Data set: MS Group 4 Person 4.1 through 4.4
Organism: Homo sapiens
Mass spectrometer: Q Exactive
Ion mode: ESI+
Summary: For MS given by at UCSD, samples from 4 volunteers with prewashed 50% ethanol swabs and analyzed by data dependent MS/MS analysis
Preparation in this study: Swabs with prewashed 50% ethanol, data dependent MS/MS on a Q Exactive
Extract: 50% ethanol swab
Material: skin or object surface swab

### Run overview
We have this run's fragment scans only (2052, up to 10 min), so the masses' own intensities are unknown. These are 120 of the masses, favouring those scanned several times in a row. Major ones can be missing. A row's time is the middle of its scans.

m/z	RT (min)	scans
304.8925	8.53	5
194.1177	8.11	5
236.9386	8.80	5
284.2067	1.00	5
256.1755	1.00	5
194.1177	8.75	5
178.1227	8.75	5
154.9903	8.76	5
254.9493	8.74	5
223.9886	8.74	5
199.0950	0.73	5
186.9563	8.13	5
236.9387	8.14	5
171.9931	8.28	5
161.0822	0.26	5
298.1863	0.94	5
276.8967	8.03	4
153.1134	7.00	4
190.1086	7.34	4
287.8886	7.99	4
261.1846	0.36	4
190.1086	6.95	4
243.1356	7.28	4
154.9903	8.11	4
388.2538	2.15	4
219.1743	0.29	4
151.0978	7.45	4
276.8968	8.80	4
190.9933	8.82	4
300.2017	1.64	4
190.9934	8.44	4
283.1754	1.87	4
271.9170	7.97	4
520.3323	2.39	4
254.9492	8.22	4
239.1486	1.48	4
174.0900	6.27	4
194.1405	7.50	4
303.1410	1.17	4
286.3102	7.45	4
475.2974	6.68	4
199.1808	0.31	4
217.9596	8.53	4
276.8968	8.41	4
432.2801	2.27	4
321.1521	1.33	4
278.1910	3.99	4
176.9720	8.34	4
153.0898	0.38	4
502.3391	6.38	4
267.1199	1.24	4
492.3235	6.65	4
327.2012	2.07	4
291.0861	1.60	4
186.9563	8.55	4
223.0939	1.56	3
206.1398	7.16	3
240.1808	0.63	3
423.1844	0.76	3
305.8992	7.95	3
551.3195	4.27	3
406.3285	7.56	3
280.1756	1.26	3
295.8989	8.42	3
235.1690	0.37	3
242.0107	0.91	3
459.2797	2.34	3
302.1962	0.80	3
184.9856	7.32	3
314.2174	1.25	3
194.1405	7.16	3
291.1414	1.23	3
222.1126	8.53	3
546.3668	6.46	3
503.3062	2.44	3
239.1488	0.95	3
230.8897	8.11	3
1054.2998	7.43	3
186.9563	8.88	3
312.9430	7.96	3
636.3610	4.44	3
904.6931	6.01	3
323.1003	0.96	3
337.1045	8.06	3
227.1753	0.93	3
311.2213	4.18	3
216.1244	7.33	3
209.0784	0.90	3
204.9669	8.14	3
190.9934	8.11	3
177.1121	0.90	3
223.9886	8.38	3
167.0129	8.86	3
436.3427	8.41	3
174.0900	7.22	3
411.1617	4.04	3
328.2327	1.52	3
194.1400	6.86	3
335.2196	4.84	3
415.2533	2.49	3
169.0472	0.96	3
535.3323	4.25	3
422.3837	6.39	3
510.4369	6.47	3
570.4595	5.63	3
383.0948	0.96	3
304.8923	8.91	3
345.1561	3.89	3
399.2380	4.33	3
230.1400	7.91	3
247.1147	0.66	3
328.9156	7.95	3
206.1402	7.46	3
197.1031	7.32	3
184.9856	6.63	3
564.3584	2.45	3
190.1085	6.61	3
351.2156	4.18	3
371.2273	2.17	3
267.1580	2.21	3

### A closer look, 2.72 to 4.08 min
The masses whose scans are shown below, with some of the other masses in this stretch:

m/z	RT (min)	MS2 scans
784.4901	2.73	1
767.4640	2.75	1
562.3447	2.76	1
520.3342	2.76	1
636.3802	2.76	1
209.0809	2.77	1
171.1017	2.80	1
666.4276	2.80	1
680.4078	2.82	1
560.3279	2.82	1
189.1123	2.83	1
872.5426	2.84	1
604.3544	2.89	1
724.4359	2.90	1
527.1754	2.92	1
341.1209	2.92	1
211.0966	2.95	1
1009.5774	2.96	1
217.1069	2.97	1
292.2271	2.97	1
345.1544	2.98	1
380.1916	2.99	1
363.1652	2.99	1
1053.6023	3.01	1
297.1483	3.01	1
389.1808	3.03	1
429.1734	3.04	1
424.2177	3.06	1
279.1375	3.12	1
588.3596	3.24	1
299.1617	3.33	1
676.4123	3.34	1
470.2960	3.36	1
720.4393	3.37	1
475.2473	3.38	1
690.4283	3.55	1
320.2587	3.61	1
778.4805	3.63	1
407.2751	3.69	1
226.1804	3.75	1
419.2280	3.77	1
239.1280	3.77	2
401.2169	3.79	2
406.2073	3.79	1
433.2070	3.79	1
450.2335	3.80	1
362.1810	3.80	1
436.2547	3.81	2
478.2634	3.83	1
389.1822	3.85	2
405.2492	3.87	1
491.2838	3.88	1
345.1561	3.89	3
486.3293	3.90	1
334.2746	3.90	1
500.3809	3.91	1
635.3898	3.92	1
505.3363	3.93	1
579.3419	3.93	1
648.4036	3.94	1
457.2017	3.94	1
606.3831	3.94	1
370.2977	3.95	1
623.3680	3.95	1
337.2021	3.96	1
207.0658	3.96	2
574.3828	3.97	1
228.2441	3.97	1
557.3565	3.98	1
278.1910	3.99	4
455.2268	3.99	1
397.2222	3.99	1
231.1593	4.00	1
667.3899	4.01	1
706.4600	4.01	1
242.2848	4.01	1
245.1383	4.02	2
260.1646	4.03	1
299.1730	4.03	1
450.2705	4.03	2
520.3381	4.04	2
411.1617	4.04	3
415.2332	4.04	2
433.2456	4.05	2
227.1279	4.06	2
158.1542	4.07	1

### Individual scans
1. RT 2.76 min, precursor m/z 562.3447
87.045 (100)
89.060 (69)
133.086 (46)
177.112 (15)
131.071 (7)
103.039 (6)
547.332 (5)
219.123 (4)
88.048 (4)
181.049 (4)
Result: C24H52NO13+; most likely C24H48O13 as [M+NH4]+. No structure assigned. Class: Organooxygen compounds.
Assigned peaks: 87.045 C4H7O2+; 89.060 C4H9O2+; 103.039 C4H7O3+; 131.071 C6H11O3+
Candidates for C24H48O13 [M+NH4]+, with the chance of each: CC(=O)OCCOCCOCCOCCOCCOCCOCCOCCOCCOCCOCCO (in silico) 0.22; other 0.78

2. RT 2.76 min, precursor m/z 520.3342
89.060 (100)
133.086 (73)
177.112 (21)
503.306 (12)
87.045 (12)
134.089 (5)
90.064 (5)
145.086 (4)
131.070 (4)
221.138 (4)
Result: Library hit: undecaethylene glycol; C22H46O12; [M+NH4]+; OCCOCCOCCOCCOCCOCCOCCOCCOCCOCCOCCO.
Assigned peaks: 87.045 C4H7O2+; 89.060 C4H9O2+ (piece *CCOCCO); 131.070 C6H11O3+; 221.138 C10H21O5+ (piece *CCOCCOCCOCCOCCO); 503.306 C22H47O12+ loss of NH3

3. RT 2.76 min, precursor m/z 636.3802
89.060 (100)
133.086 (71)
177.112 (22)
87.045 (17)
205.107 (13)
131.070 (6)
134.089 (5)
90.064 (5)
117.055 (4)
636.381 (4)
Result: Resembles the [M+NH4]+ spectrum of HO-PEG13-OH (OCCOCCOCCOCCOCCOCCOCCOCCOCCOCCOCCOCCOCCO, m/z 608.3852); the precursor differs by +CO. Ion C27H58NO15+, neutral C27H54O15. The formula is firmer than the structure.
Assigned peaks: 87.045 C4H7O2+; 89.060 C4H9O2+; 117.055 C5H9O3+; 205.107 C9H17O5+; 636.381 C27H58NO15+ precursor

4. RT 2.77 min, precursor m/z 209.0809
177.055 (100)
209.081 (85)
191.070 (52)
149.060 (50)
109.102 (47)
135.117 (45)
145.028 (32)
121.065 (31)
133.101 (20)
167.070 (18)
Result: Composition C11H13O4+; not identified further.
Assigned peaks: 109.102 C8H13+ loss of C3O4; 121.065 C8H9O+ loss of C3H4O3; 145.028 C9H5O2+; 149.060 C9H9O2+ loss of C2H4O2; 167.070 C9H11O3+ loss of C2H2O; 177.055 C10H9O3+ loss of CH4O; 191.070 C11H11O3+ loss of H2O; 209.081 C11H13O4+ precursor

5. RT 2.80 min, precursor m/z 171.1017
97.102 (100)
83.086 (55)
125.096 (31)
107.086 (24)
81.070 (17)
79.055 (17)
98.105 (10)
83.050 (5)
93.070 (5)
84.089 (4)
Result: Composition C9H15O3+; not identified further.
Assigned peaks: 79.055 C6H7+ loss of C3H8O3; 81.070 C6H9+ loss of C3H6O3; 83.050 C5H7O+ loss of C4H8O2; 83.086 C6H11+ loss of C3H4O3; 93.070 C7H9+ loss of C2H6O3; 97.102 C7H13+ loss of C2H2O3; 107.086 C8H11+ loss of CH2O2 + H2O; 125.096 C8H13O+ loss of CH2O2

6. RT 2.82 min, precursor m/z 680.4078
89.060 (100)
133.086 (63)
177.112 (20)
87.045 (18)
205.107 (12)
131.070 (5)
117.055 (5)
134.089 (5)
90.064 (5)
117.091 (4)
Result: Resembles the [M+NH4]+ spectrum of HO-PEG14-OH (OCCOCCOCCOCCOCCOCCOCCOCCOCCOCCOCCOCCOCCOCCO, m/z 652.4114); the precursor differs by +CO. Likely C29H58O16, observed as [M+NH4]+. Treat the relationship as a lead only.
Assigned peaks: 87.045 C4H7O2+; 89.060 C4H9O2+; 117.055 C5H9O3+; 117.091 C6H13O2+; 131.070 C6H11O3+; 205.107 C9H17O5+

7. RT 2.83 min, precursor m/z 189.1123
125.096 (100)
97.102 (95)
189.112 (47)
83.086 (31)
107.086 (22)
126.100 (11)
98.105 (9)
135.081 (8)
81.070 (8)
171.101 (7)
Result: Composition C9H17O4+; not identified further. May be an in-source fragment.
Assigned peaks: 81.070 C6H9+; 83.086 C6H11+; 97.102 C7H13+ loss of C2H4O4; 107.086 C8H11+; 125.096 C8H13O+ loss of CH2O2 + H2O; 135.081 C9H11O+ loss of 3 H2O; 171.101 C9H15O3+ loss of H2O; 189.112 C9H17O4+ precursor

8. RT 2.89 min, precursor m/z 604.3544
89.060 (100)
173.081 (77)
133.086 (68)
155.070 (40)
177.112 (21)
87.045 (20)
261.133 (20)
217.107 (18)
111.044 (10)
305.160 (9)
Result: C26H54NO14+; most likely C26H50O14 as [M+NH4]+. No structure assigned.
Assigned peaks: 87.045 C4H7O2+; 89.060 C4H9O2+; 111.044 C6H7O2+; 155.070 C8H11O3+; 173.081 C8H13O4+; 217.107 C10H17O5+; 261.133 C12H21O6+; 305.160 C14H25O7+
Candidates for C26H50O14 [M+NH4]+, with the chance of each: O=C(O)CCCCC(=O)OCCOCCOCCOCCOCCOCCOCCOCCOCCOCCO 0.43; other 0.57

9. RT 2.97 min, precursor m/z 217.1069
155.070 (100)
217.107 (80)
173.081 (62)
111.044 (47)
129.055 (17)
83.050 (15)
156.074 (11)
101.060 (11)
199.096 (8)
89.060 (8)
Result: Composition C10H17O5+; not identified further. May be an in-source fragment.
Assigned peaks: 83.050 C5H7O+; 89.060 C4H9O2+; 101.060 C5H9O2+; 111.044 C6H7O2+; 129.055 C6H9O3+ loss of C4H8O2; 155.070 C8H11O3+ loss of C2H6O2; 173.081 C8H13O4+ loss of C2H4O; 199.096 C10H15O4+ loss of H2O; 217.107 C10H17O5+ precursor

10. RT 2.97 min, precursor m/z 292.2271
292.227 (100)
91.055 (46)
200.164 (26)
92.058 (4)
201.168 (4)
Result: C18H30NO2+; most likely C18H30NO2 as [M]+. No structure assigned.
Assigned peaks: 91.055 C7H7+; 200.164 C11H22NO2+ loss of C7H8; 292.227 C18H30NO2+ precursor
Candidates for C18H30NO2 [M]+, with the chance of each: C[N+](C)(CCCCCCCCC(=O)O)Cc1ccccc1 (in silico) 0.21; other 0.79

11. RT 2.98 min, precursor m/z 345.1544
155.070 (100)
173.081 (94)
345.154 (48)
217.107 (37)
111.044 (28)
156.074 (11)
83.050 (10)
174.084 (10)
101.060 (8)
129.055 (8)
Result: Composition C16H25O8+; not identified further.
Assigned peaks: 83.050 C5H7O+; 101.060 C5H9O2+; 111.044 C6H7O2+; 129.055 C6H9O3+; 155.070 C8H11O3+; 173.081 C8H13O4+; 217.107 C10H17O5+; 345.154 C16H25O8+ precursor

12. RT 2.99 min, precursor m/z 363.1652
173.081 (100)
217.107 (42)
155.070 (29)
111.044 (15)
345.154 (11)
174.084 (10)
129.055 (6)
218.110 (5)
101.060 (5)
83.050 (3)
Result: [M+H]+ of C16H26O9; best candidate, uncertain: O=C(O)CCCCC(=O)OCCOCCOC(=O)CCCCC(=O)O. Class: Carboxylic acids and derivatives.
Assigned peaks: 101.060 C5H9O2+; 111.044 C6H7O2+; 129.055 C6H9O3+; 155.070 C8H11O3+; 173.081 C8H13O4+; 217.107 C10H17O5+; 345.154 C16H25O8+ loss of H2O
Candidates for C16H26O9 [M+H]+, with the chance of each: O=C(O)CCCCC(=O)OCCOCCOC(=O)CCCCC(=O)O 0.57; other 0.43

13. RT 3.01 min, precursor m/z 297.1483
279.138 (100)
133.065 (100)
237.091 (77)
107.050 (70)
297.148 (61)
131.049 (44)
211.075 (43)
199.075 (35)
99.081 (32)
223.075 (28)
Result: Composition C19H21O3+; not identified further.
Assigned peaks: 99.081 C6H11O+; 107.050 C7H7O+; 131.049 C9H7O+; 133.065 C9H9O+; 199.075 C13H11O2+ loss of C6H10O; 211.075 C14H11O2+ loss of C5H10O; 223.075 C15H11O2+ loss of C4H10O; 237.091 C16H13O2+ loss of C3H8O; 279.138 C19H19O2+ loss of H2O; 297.148 C19H21O3+ precursor

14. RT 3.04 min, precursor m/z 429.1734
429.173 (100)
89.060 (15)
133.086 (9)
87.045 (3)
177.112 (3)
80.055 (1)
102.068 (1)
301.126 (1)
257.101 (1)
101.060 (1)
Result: C18H30NaO10+; most likely C18H30O10 as [M+Na]+. No structure assigned. Another ion of the same compound would help confirm this.
Assigned peaks: 87.045 C4H7O2+; 89.060 C4H9O2+; 101.060 C5H9O2+; 301.126 C12H22NaO7+; 429.173 C18H30NaO10+ precursor

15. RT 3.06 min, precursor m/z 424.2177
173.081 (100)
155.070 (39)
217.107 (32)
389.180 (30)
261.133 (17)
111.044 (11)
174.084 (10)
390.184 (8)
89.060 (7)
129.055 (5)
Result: Elutes with scan 14, and together they fit one molecule, C18H30O10, as [M+Na]+ there and [M+NH4]+ here. The ion is then C18H34NO10+.
Assigned peaks: 89.060 C4H9O2+; 111.044 C6H7O2+; 129.055 C6H9O3+; 155.070 C8H11O3+; 173.081 C8H13O4+; 217.107 C10H17O5+; 261.133 C12H21O6+; 389.180 C18H29O9+ loss of H2O + NH3
Candidates for C18H30O10 [M+NH4]+, with the chance of each: O=C(O)CCCCC(=O)OCCOCCOCCOC(=O)CCCCC(=O)O 0.30; O=C(CCCCC(=O)OCCOC(=O)CCCCC(=O)OCCO)OCCO 0.05; O=C(O)CCCCC(=O)OCCOCCOC(=O)CCCCC(=O)OCCO (in silico) 0.03; other 0.62

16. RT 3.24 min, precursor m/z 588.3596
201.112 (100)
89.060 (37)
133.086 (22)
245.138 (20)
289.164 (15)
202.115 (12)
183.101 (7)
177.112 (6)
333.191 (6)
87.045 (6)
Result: C26H54NO13+; most likely C26H50O13 as [M+NH4]+. No structure assigned.
Assigned peaks: 87.045 C4H7O2+; 89.060 C4H9O2+; 183.101 C10H15O3+; 201.112 C10H17O4+; 245.138 C12H21O5+; 289.164 C14H25O6+
Candidates for C26H50O13 [M+NH4]+, with the chance of each: O=C(CCCCCCC(=O)OCCOCCOCCOCCOCCO)OCCOCCOCCOCCO (in silico) 0.19; other 0.81

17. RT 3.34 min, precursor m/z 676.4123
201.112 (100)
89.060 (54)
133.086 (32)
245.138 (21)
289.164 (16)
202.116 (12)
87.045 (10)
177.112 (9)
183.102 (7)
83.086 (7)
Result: C30H62NO15+; most likely C30H58O15 as [M+NH4]+. No structure assigned.
Assigned peaks: 83.086 C6H11+; 87.045 C4H7O2+; 89.060 C4H9O2+; 183.102 C10H15O3+; 201.112 C10H17O4+; 245.138 C12H21O5+; 289.164 C14H25O6+
Candidates for C30H58O15 [M+NH4]+, with the chance of each: O=C(O)CCCCCCC(=O)OCCOCCOCCOCCOCCOCCOCCOCCOCCOCCOCCO (in silico) 0.07; O=C(CCCCCCC(=O)OCCOCCOCCOCCOCCOCCO)OCCOCCOCCOCCOCCO (in silico) 0.04; other 0.89

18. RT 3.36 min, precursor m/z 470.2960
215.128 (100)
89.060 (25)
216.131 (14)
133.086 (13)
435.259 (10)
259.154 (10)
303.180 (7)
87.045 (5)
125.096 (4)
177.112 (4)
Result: C21H44NO10+; most likely C21H40O10 as [M+NH4]+. No structure assigned.
Assigned peaks: 87.045 C4H7O2+; 89.060 C4H9O2+; 125.096 C8H13O+; 215.128 C11H19O4+; 435.259 C21H39O9+ loss of H2O + NH3
Candidates for C21H40O10 [M+NH4]+, with the chance of each: O=C(O)CCCCCCCC(=O)OCCOCCOCCOCCOCCOCCO (in silico) 0.19; other 0.81

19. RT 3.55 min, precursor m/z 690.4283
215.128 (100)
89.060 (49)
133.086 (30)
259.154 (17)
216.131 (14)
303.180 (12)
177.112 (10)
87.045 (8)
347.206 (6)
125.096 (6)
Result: C31H64NO15+; most likely C31H60O15 as [M+NH4]+. No structure assigned.
Assigned peaks: 87.045 C4H7O2+; 89.060 C4H9O2+; 125.096 C8H13O+; 215.128 C11H19O4+; 259.154 C13H23O5+; 303.180 C15H27O6+; 347.206 C17H31O7+
Candidates for C31H60O15 [M+NH4]+, with the chance of each: O=C(O)CCCCCCCC(=O)OCCOCCOCCOCCOCCOCCOCCOCCOCCOCCOCCO (in silico) 0.20; other 0.80

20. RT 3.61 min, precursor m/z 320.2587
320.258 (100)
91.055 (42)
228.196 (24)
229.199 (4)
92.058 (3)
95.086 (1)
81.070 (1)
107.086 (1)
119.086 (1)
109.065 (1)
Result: C20H34NO2+; most likely C20H34NO2 as [M]+. No structure assigned.
Assigned peaks: 91.055 C7H7+; 228.196 C13H26NO2+ loss of C7H8; 320.258 C20H34NO2+ precursor
Candidates for C20H34NO2 [M]+, with the chance of each: C[N+](C)(CCCCCCCCCCC(=O)O)Cc1ccccc1 (in silico) 0.21; other 0.79

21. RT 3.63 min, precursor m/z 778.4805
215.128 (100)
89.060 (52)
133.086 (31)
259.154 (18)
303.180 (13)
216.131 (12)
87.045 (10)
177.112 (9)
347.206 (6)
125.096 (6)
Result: C35H72NO17+; most likely C35H68O17 as [M+NH4]+. No structure assigned.
Assigned peaks: 87.045 C4H7O2+; 89.060 C4H9O2+; 125.096 C8H13O+; 215.128 C11H19O4+; 259.154 C13H23O5+; 303.180 C15H27O6+; 347.206 C17H31O7+
Candidates for C35H68O17 [M+NH4]+, with the chance of each: O=C(O)CCCCCCCC(=O)OCCOCCOCCOCCOCCOCCOCCOCCOCCOCCOCCOCCOCCO (in silico) 0.22; other 0.78

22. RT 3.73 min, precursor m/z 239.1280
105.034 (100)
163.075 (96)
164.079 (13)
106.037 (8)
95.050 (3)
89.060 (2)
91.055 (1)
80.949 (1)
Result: C13H19O4+; most likely C13H18O4 as [M+H]+. No structure assigned. Class: Benzene and substituted derivatives.
Assigned peaks: 105.034 C7H5O+; 163.075 C10H11O2+ loss of C3H8O2

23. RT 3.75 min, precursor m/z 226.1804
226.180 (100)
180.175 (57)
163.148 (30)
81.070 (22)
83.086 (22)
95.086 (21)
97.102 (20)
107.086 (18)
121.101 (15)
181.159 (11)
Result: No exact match. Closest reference: Brassylic acid, O=C(O)CCCCCCCCCCCC(=O)O ([M+H-H2O]+ 227.1642), shifted by -0.9840 (+HN -O). That gives C13H24NO2+. Likely change: O replaced by NH (such as acid to amide). The scaffold is a hypothesis.
Assigned peaks: 81.070 C6H9+; 83.086 C6H11+; 95.086 C7H11+; 97.102 C7H13+; 107.086 C8H11+; 121.101 C9H13+; 163.148 C12H19+ loss of CH5NO2; 180.175 C12H22N+ loss of CH2O2; 181.159 C12H21O+ loss of CH3NO; 226.180 C13H24NO2+ precursor

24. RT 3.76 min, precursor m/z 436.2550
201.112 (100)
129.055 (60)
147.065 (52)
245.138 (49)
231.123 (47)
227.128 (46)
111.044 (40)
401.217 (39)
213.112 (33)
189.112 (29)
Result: [M+NH4]+ of C20H34O9; best candidate, uncertain: (AA-BD)2 linear, O=C(O)CCCCC(=O)OCCCCOC(=O)CCCCC(=O)OCCCCO.
Assigned peaks: 111.044 C6H7O2+; 129.055 C6H9O3+; 147.065 C6H11O4+; 189.112 C9H17O4+; 201.112 C10H17O4+; 213.112 C11H17O4+; 227.128 C12H19O4+; 231.123 C11H19O5+; 245.138 C12H21O5+; 401.217 C20H33O8+ loss of H2O + NH3
Candidates for C20H34O9 [M+NH4]+, with the chance of each: (AA-BD)2 linear, O=C(O)CCCCC(=O)OCCCCOC(=O)CCCCC(=O)OCCCCO 0.59; other 0.41

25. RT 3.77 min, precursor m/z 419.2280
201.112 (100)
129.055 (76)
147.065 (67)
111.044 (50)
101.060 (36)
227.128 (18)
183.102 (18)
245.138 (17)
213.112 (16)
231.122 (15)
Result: Comes out with scan 24, and together they fit one molecule, C20H34O9, as [M+NH4]+ there and [M+H]+ here. [M+H]+ of C20H34O9; a weak lead is (AA-BD)2 linear, O=C(O)CCCCC(=O)OCCCCOC(=O)CCCCC(=O)OCCCCO or something close to it.
Assigned peaks: 101.060 C5H9O2+; 111.044 C6H7O2+; 129.055 C6H9O3+; 147.065 C6H11O4+; 183.102 C10H15O3+; 201.112 C10H17O4+; 213.112 C11H17O4+; 227.128 C12H19O4+; 231.122 C11H19O5+; 245.138 C12H21O5+
Candidates for C20H34O9 [M+H]+, with the chance of each: (AA-BD)2 linear, O=C(O)CCCCC(=O)OCCCCOC(=O)CCCCC(=O)OCCCCO 0.30; other 0.70

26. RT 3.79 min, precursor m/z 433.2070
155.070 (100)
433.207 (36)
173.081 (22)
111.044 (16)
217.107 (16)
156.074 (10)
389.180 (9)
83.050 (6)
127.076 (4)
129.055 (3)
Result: [M+H]+ of C20H32O10; best candidate, uncertain: 1,4,7,14,17,20-hexaoxacyclohexacosane-8,13,21,26-tetrone, O=C1CCCCC(=O)OCCOCCOC(=O)CCCCC(=O)OCCOCCO1.
Assigned peaks: 83.050 C5H7O+; 111.044 C6H7O2+; 127.076 C7H11O2+; 155.070 C8H11O3+; 173.081 C8H13O4+; 217.107 C10H17O5+; 389.180 C18H29O9+ loss of C2H4O; 433.207 C20H33O10+ precursor
Candidates for C20H32O10 [M+H]+, with the chance of each: 1,4,7,14,17,20-hexaoxacyclohexacosane-8,13,21,26-tetrone, O=C1CCCCC(=O)OCCOCCOC(=O)CCCCC(=O)OCCOCCO1 0.67; other 0.33

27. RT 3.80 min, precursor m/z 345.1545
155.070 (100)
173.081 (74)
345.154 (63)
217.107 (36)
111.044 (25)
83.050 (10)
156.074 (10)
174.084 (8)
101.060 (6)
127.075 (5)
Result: Composition C16H25O8+; not identified further.
Assigned peaks: 83.050 C5H7O+; 101.060 C5H9O2+; 111.044 C6H7O2+; 127.075 C7H11O2+; 155.070 C8H11O3+; 173.081 C8H13O4+; 217.107 C10H17O5+; 345.154 C16H25O8+ precursor

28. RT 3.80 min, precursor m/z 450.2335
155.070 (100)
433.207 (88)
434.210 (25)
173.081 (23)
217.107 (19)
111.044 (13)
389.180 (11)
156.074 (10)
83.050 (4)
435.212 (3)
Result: Appears at about the same time as scan 26, and together they fit one molecule, C20H32O10, as [M+H]+ there and [M+NH4]+ here. [M+NH4]+ of C20H32O10, probably 1,4,7,14,17,20-hexaoxacyclohexacosane-8,13,21,26-tetrone, O=C1CCCCC(=O)OCCOCCOC(=O)CCCCC(=O)OCCOCCO1.
Assigned peaks: 83.050 C5H7O+; 111.044 C6H7O2+; 155.070 C8H11O3+; 173.081 C8H13O4+; 217.107 C10H17O5+; 389.180 C18H29O9+ loss of C2H7NO; 433.207 C20H33O10+ loss of NH3
Candidates for C20H32O10 [M+NH4]+, with the chance of each: 1,4,7,14,17,20-hexaoxacyclohexacosane-8,13,21,26-tetrone, O=C1CCCCC(=O)OCCOCCOC(=O)CCCCC(=O)OCCOCCO1 0.74; other 0.26

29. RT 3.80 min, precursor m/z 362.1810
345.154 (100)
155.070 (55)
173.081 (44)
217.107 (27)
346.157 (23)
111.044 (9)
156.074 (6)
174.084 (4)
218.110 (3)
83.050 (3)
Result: [M+NH4]+ of C16H24O8; best candidate, uncertain: 1,4,11,14-tetraoxacycloicosane-5,10,15,20-tetrone, O=C1CCCCC(=O)OCCOC(=O)CCCCC(=O)OCCO1. Class: Carboxylic acids and derivatives.
Assigned peaks: 111.044 C6H7O2+; 155.070 C8H11O3+; 173.081 C8H13O4+; 217.107 C10H17O5+; 345.154 C16H25O8+ loss of NH3
Candidates for C16H24O8 [M+NH4]+, with the chance of each: 1,4,11,14-tetraoxacycloicosane-5,10,15,20-tetrone, O=C1CCCCC(=O)OCCOC(=O)CCCCC(=O)OCCO1 0.54; 1,6,11,16-tetraoxacycloicosane-2,5,12,15-tetrone, O=C1CCC(=O)OCCCCOC(=O)CCC(=O)OCCCCO1 0.03; other 0.43

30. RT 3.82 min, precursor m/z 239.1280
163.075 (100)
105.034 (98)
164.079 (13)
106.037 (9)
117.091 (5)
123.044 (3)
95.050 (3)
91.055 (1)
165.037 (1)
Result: C13H19O4+; most likely C13H18O4 as [M+H]+. No structure assigned. Class: Benzene and substituted derivatives.
Assigned peaks: 105.034 C7H5O+; 117.091 C6H13O2+; 163.075 C10H11O2+ loss of C3H8O2

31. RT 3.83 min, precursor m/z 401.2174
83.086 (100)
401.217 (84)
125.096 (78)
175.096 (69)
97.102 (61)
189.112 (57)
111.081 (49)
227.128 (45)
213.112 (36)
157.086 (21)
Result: Comes out with scan 24, and the two masses fit one molecule, C20H34O9, as [M+NH4]+ there and [M+H-H2O]+ here. That would make the ion C20H33O8+.
Assigned peaks: 83.086 C6H11+; 97.102 C7H13+; 111.081 C7H11O+; 125.096 C8H13O+; 157.086 C8H13O3+; 175.096 C8H15O4+; 189.112 C9H17O4+; 213.112 C11H17O4+; 227.128 C12H19O4+; 401.217 C20H33O8+ precursor

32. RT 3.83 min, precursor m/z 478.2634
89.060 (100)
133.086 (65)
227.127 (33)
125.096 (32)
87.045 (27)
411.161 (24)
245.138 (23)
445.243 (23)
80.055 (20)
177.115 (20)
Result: Fragments with one fitting formula: 89.060 C4H9O2+, 87.045 C4H7O2+. Formula candidates: C22H40NO10+ 0.32.

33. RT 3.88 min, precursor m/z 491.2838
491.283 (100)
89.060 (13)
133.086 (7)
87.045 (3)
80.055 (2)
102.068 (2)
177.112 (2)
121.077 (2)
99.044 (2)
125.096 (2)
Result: C22H44NaO10+; most likely C22H44O10 as [M+Na]+. No structure assigned. Another ion of the same compound would help confirm this.
Assigned peaks: 87.045 C4H7O2+; 89.060 C4H9O2+; 99.044 C5H7O2+; 125.096 C8H13O+; 491.283 C22H44NaO10+ precursor

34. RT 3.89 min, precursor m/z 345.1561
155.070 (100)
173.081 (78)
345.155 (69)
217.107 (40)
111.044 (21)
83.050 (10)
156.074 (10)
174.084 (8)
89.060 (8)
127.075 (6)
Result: Ion formula probably C16H25O8+.
Assigned peaks: 83.050 C5H7O+; 89.060 C4H9O2+; 111.044 C6H7O2+; 127.075 C7H11O2+; 155.070 C8H11O3+; 173.081 C8H13O4+; 217.107 C10H17O5+; 345.155 C16H25O8+ precursor

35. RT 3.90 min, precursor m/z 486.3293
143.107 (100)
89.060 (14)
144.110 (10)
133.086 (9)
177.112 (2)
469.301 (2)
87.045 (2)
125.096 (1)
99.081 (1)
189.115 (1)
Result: Comes out with scan 33, and the two masses fit one molecule, C22H44O10, as [M+Na]+ there and [M+NH4]+ here. [M+NH4]+ of C22H44O10; best candidate, uncertain: CCCCCC(=O)OCCOCCOCCOCCOCCOCCOCCOCCO.
Assigned peaks: 89.060 C4H9O2+; 143.107 C8H15O2+
Candidates for C22H44O10 [M+NH4]+, with the chance of each: CCCCCC(=O)OCCOCCOCCOCCOCCOCCOCCOCCO 0.53; other 0.47

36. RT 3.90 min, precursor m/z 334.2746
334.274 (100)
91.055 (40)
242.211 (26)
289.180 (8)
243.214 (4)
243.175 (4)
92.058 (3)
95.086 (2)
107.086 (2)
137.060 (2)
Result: C21H36NO2+; most likely C21H36NO2 as [M]+. No structure assigned.
Assigned peaks: 91.055 C7H7+; 95.086 C7H11+; 242.211 C14H28NO2+ loss of C7H8; 334.274 C21H36NO2+ precursor
Candidates for C21H36NO2 [M]+, with the chance of each: C[N+](C)(CCCCCCCCCCCC(=O)O)Cc1ccccc1 (in silico) 0.21; other 0.79

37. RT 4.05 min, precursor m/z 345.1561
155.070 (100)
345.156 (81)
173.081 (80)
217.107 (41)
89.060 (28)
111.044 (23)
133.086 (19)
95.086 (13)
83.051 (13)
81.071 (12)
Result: Ion formula probably C16H25O8+.
Assigned peaks: 81.071 C6H9+; 89.060 C4H9O2+; 95.086 C7H11+; 111.044 C6H7O2+; 155.070 C8H11O3+; 173.081 C8H13O4+; 217.107 C10H17O5+; 345.156 C16H25O8+ precursor

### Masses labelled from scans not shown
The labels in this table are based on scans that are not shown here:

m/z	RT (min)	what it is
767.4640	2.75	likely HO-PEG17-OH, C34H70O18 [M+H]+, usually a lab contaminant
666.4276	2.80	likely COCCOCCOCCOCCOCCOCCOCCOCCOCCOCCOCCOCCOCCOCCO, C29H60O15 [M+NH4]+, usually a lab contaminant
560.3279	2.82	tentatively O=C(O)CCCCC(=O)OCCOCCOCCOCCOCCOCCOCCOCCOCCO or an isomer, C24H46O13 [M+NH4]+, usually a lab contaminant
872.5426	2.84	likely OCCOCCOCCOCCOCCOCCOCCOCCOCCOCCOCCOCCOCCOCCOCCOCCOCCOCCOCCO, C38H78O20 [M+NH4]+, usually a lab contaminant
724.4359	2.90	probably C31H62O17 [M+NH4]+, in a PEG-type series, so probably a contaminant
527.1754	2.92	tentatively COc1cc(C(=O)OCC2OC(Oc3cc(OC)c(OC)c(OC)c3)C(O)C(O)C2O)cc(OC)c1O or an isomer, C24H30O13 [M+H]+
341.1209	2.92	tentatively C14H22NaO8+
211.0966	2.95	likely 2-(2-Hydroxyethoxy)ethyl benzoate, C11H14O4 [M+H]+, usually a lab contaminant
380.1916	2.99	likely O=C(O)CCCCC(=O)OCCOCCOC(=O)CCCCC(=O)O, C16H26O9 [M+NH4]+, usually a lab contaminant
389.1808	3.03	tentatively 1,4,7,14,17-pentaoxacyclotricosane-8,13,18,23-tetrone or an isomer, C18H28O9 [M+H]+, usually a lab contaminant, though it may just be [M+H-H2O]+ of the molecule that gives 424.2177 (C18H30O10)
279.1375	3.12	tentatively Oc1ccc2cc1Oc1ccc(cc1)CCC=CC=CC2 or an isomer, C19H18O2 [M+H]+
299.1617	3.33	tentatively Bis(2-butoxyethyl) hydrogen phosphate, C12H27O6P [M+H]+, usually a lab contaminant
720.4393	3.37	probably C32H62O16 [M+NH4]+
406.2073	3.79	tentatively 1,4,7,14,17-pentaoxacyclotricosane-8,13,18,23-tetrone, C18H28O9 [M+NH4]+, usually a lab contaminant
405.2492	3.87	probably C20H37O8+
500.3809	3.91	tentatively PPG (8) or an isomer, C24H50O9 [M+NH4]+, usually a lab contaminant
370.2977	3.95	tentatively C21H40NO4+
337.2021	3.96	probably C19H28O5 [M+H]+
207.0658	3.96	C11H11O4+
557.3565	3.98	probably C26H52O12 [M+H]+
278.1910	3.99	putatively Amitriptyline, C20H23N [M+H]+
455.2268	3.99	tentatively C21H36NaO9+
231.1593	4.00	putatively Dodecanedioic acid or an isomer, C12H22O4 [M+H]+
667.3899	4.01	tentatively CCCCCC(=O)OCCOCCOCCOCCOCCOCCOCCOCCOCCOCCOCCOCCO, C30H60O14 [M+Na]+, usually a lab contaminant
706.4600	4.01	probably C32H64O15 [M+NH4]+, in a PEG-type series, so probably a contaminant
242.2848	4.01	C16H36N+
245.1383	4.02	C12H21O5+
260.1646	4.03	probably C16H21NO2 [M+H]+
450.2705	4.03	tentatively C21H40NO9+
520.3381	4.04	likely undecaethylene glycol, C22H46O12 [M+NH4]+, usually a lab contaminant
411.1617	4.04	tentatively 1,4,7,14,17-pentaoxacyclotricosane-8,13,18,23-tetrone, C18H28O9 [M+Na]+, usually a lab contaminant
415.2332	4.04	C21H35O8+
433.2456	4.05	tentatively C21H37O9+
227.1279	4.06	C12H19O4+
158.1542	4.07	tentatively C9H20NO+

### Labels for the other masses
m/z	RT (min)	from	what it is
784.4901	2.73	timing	probably [M+NH4]+ of the molecule that gives 767.4640 (likely HO-PEG17-OH), usually a lab contaminant
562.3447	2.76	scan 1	probably C24H48O13 [M+NH4]+
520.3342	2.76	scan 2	putatively undecaethylene glycol, C22H46O12 [M+NH4]+, usually a lab contaminant
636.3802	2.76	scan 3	probably C27H54O15 [M+NH4]+, in a PEG-type series, so probably a contaminant
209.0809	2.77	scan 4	C11H13O4+
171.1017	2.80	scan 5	C9H15O3+
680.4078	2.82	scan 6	probably C29H58O16 [M+NH4]+, in a PEG-type series, so probably a contaminant
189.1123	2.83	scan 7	C9H17O4+
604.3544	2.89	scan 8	probably C26H50O14 [M+NH4]+
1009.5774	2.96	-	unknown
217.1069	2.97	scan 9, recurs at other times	C10H17O5+ (perhaps background, or a peak's tail)
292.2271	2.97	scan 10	probably C18H30NO2 [M]+
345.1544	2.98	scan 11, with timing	probably [M+H-H2O]+ of the molecule that gives 380.1916 (likely O=C(O)CCCCC(=O)OCCOCCOC(=O)CCCCC(=O)O), usually a lab contaminant
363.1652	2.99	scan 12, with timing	probably [M+H]+ of the molecule that gives 380.1916 (likely O=C(O)CCCCC(=O)OCCOCCOC(=O)CCCCC(=O)O), usually a lab contaminant
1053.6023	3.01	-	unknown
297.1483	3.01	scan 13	C19H21O3+
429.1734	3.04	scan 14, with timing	probably [M+Na]+ of the molecule that gives 424.2177 (C18H30O10)
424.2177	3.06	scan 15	probably C18H30O10 [M+NH4]+
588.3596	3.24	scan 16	probably C26H50O13 [M+NH4]+
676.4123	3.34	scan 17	probably C30H58O15 [M+NH4]+
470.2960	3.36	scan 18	probably C21H40O10 [M+NH4]+
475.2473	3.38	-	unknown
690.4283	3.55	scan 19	probably C31H60O15 [M+NH4]+
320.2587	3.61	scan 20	probably C20H34NO2 [M]+
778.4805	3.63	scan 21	probably C35H68O17 [M+NH4]+
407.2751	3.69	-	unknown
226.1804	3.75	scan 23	C13H24NO2+
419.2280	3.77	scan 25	tentatively (AA-BD)2 linear or an isomer, C20H34O9 [M+H]+, usually a lab contaminant
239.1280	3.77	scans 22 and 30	probably C13H18O4 [M+H]+
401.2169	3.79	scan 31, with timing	probably [M+H-H2O]+ of the molecule that gives 419.2280 (tentatively (AA-BD)2 linear or an isomer), usually a lab contaminant
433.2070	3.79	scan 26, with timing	probably [M+H]+ of the molecule that gives 450.2335 (C20H32O10), usually a lab contaminant
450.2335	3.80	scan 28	likely 1,4,7,14,17,20-hexaoxacyclohexacosane-8,13,21,26-tetrone, C20H32O10 [M+NH4]+, usually a lab contaminant
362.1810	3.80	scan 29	tentatively 1,4,11,14-tetraoxacycloicosane-5,10,15,20-tetrone, C16H24O8 [M+NH4]+, usually a lab contaminant
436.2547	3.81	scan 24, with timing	probably [M+NH4]+ of the molecule that gives 419.2280 (tentatively (AA-BD)2 linear or an isomer), usually a lab contaminant
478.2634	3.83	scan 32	unknown
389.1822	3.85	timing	probably [M+H]+ of the molecule that gives 406.2073 (C18H28O9), usually a lab contaminant
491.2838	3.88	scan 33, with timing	probably [M+Na]+ of the molecule that gives 486.3293 (tentatively CCCCCC(=O)OCCOCCOCCOCCOCCOCCOCCOCCO), usually a lab contaminant
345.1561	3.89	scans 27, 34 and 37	C16H25O8+
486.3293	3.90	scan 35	tentatively CCCCCC(=O)OCCOCCOCCOCCOCCOCCOCCOCCO, C22H44O10 [M+NH4]+, usually a lab contaminant
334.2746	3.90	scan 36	probably C21H36NO2 [M]+
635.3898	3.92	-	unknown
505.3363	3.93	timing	probably [M+Na]+ of the molecule that gives 500.3809 (tentatively PPG (8) or an isomer), usually a lab contaminant
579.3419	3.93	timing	probably [M+Na]+ of the molecule that gives 557.3565 (C26H52O12)
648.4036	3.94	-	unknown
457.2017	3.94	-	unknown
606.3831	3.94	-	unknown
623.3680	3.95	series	probably a PEG-type polymer or detergent, one of a series with steps of C2H4O
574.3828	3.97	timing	probably [M+NH4]+ of the molecule that gives 557.3565 (C26H52O12)
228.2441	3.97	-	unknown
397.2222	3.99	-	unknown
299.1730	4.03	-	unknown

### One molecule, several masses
- At 2.75 min, 2 masses probably come from one molecule, likely HO-PEG17-OH (C34H70O18), usually a lab contaminant: 767.4640 [M+H]+ and 784.4901 [M+NH4]+.
- At 2.99 min, 3 masses probably come from one molecule, likely O=C(O)CCCCC(=O)OCCOCCOC(=O)CCCCC(=O)O (C16H26O9), usually a lab contaminant: 380.1916 [M+NH4]+, 363.1652 [M+H]+ and 345.1544 [M+H-H2O]+.
- At 3.06 min, 2 masses probably come from one molecule, C18H30O10: 424.2177 [M+NH4]+ and 429.1734 [M+Na]+.
- At 3.77 min, 3 masses probably come from one molecule, tentatively (AA-BD)2 linear or an isomer (C20H34O9), usually a lab contaminant: 419.2280 [M+H]+, 436.2547 [M+NH4]+ and 401.2169 [M+H-H2O]+.
- At 3.79 min, 2 masses probably come from one molecule, tentatively 1,4,7,14,17-pentaoxacyclotricosane-8,13,18,23-tetrone (C18H28O9), usually a lab contaminant: 406.2073 [M+NH4]+ and 389.1822 [M+H]+.
- At 3.80 min, 2 masses probably come from one molecule, likely 1,4,7,14,17,20-hexaoxacyclohexacosane-8,13,21,26-tetrone (C20H32O10), usually a lab contaminant: 450.2335 [M+NH4]+ and 433.2070 [M+H]+.
- At 3.90 min, 2 masses probably come from one molecule, tentatively CCCCCC(=O)OCCOCCOCCOCCOCCOCCOCCOCCO (C22H44O10), usually a lab contaminant: 486.3293 [M+NH4]+ and 491.2838 [M+Na]+.
- At 3.91 min, 2 masses probably come from one molecule, tentatively PPG (8) or an isomer (C24H50O9), usually a lab contaminant: 500.3809 [M+NH4]+ and 505.3363 [M+Na]+.
- At 3.98 min, 3 masses probably come from one molecule, C26H52O12: 557.3565 [M+H]+, 579.3419 [M+Na]+ and 574.3828 [M+NH4]+.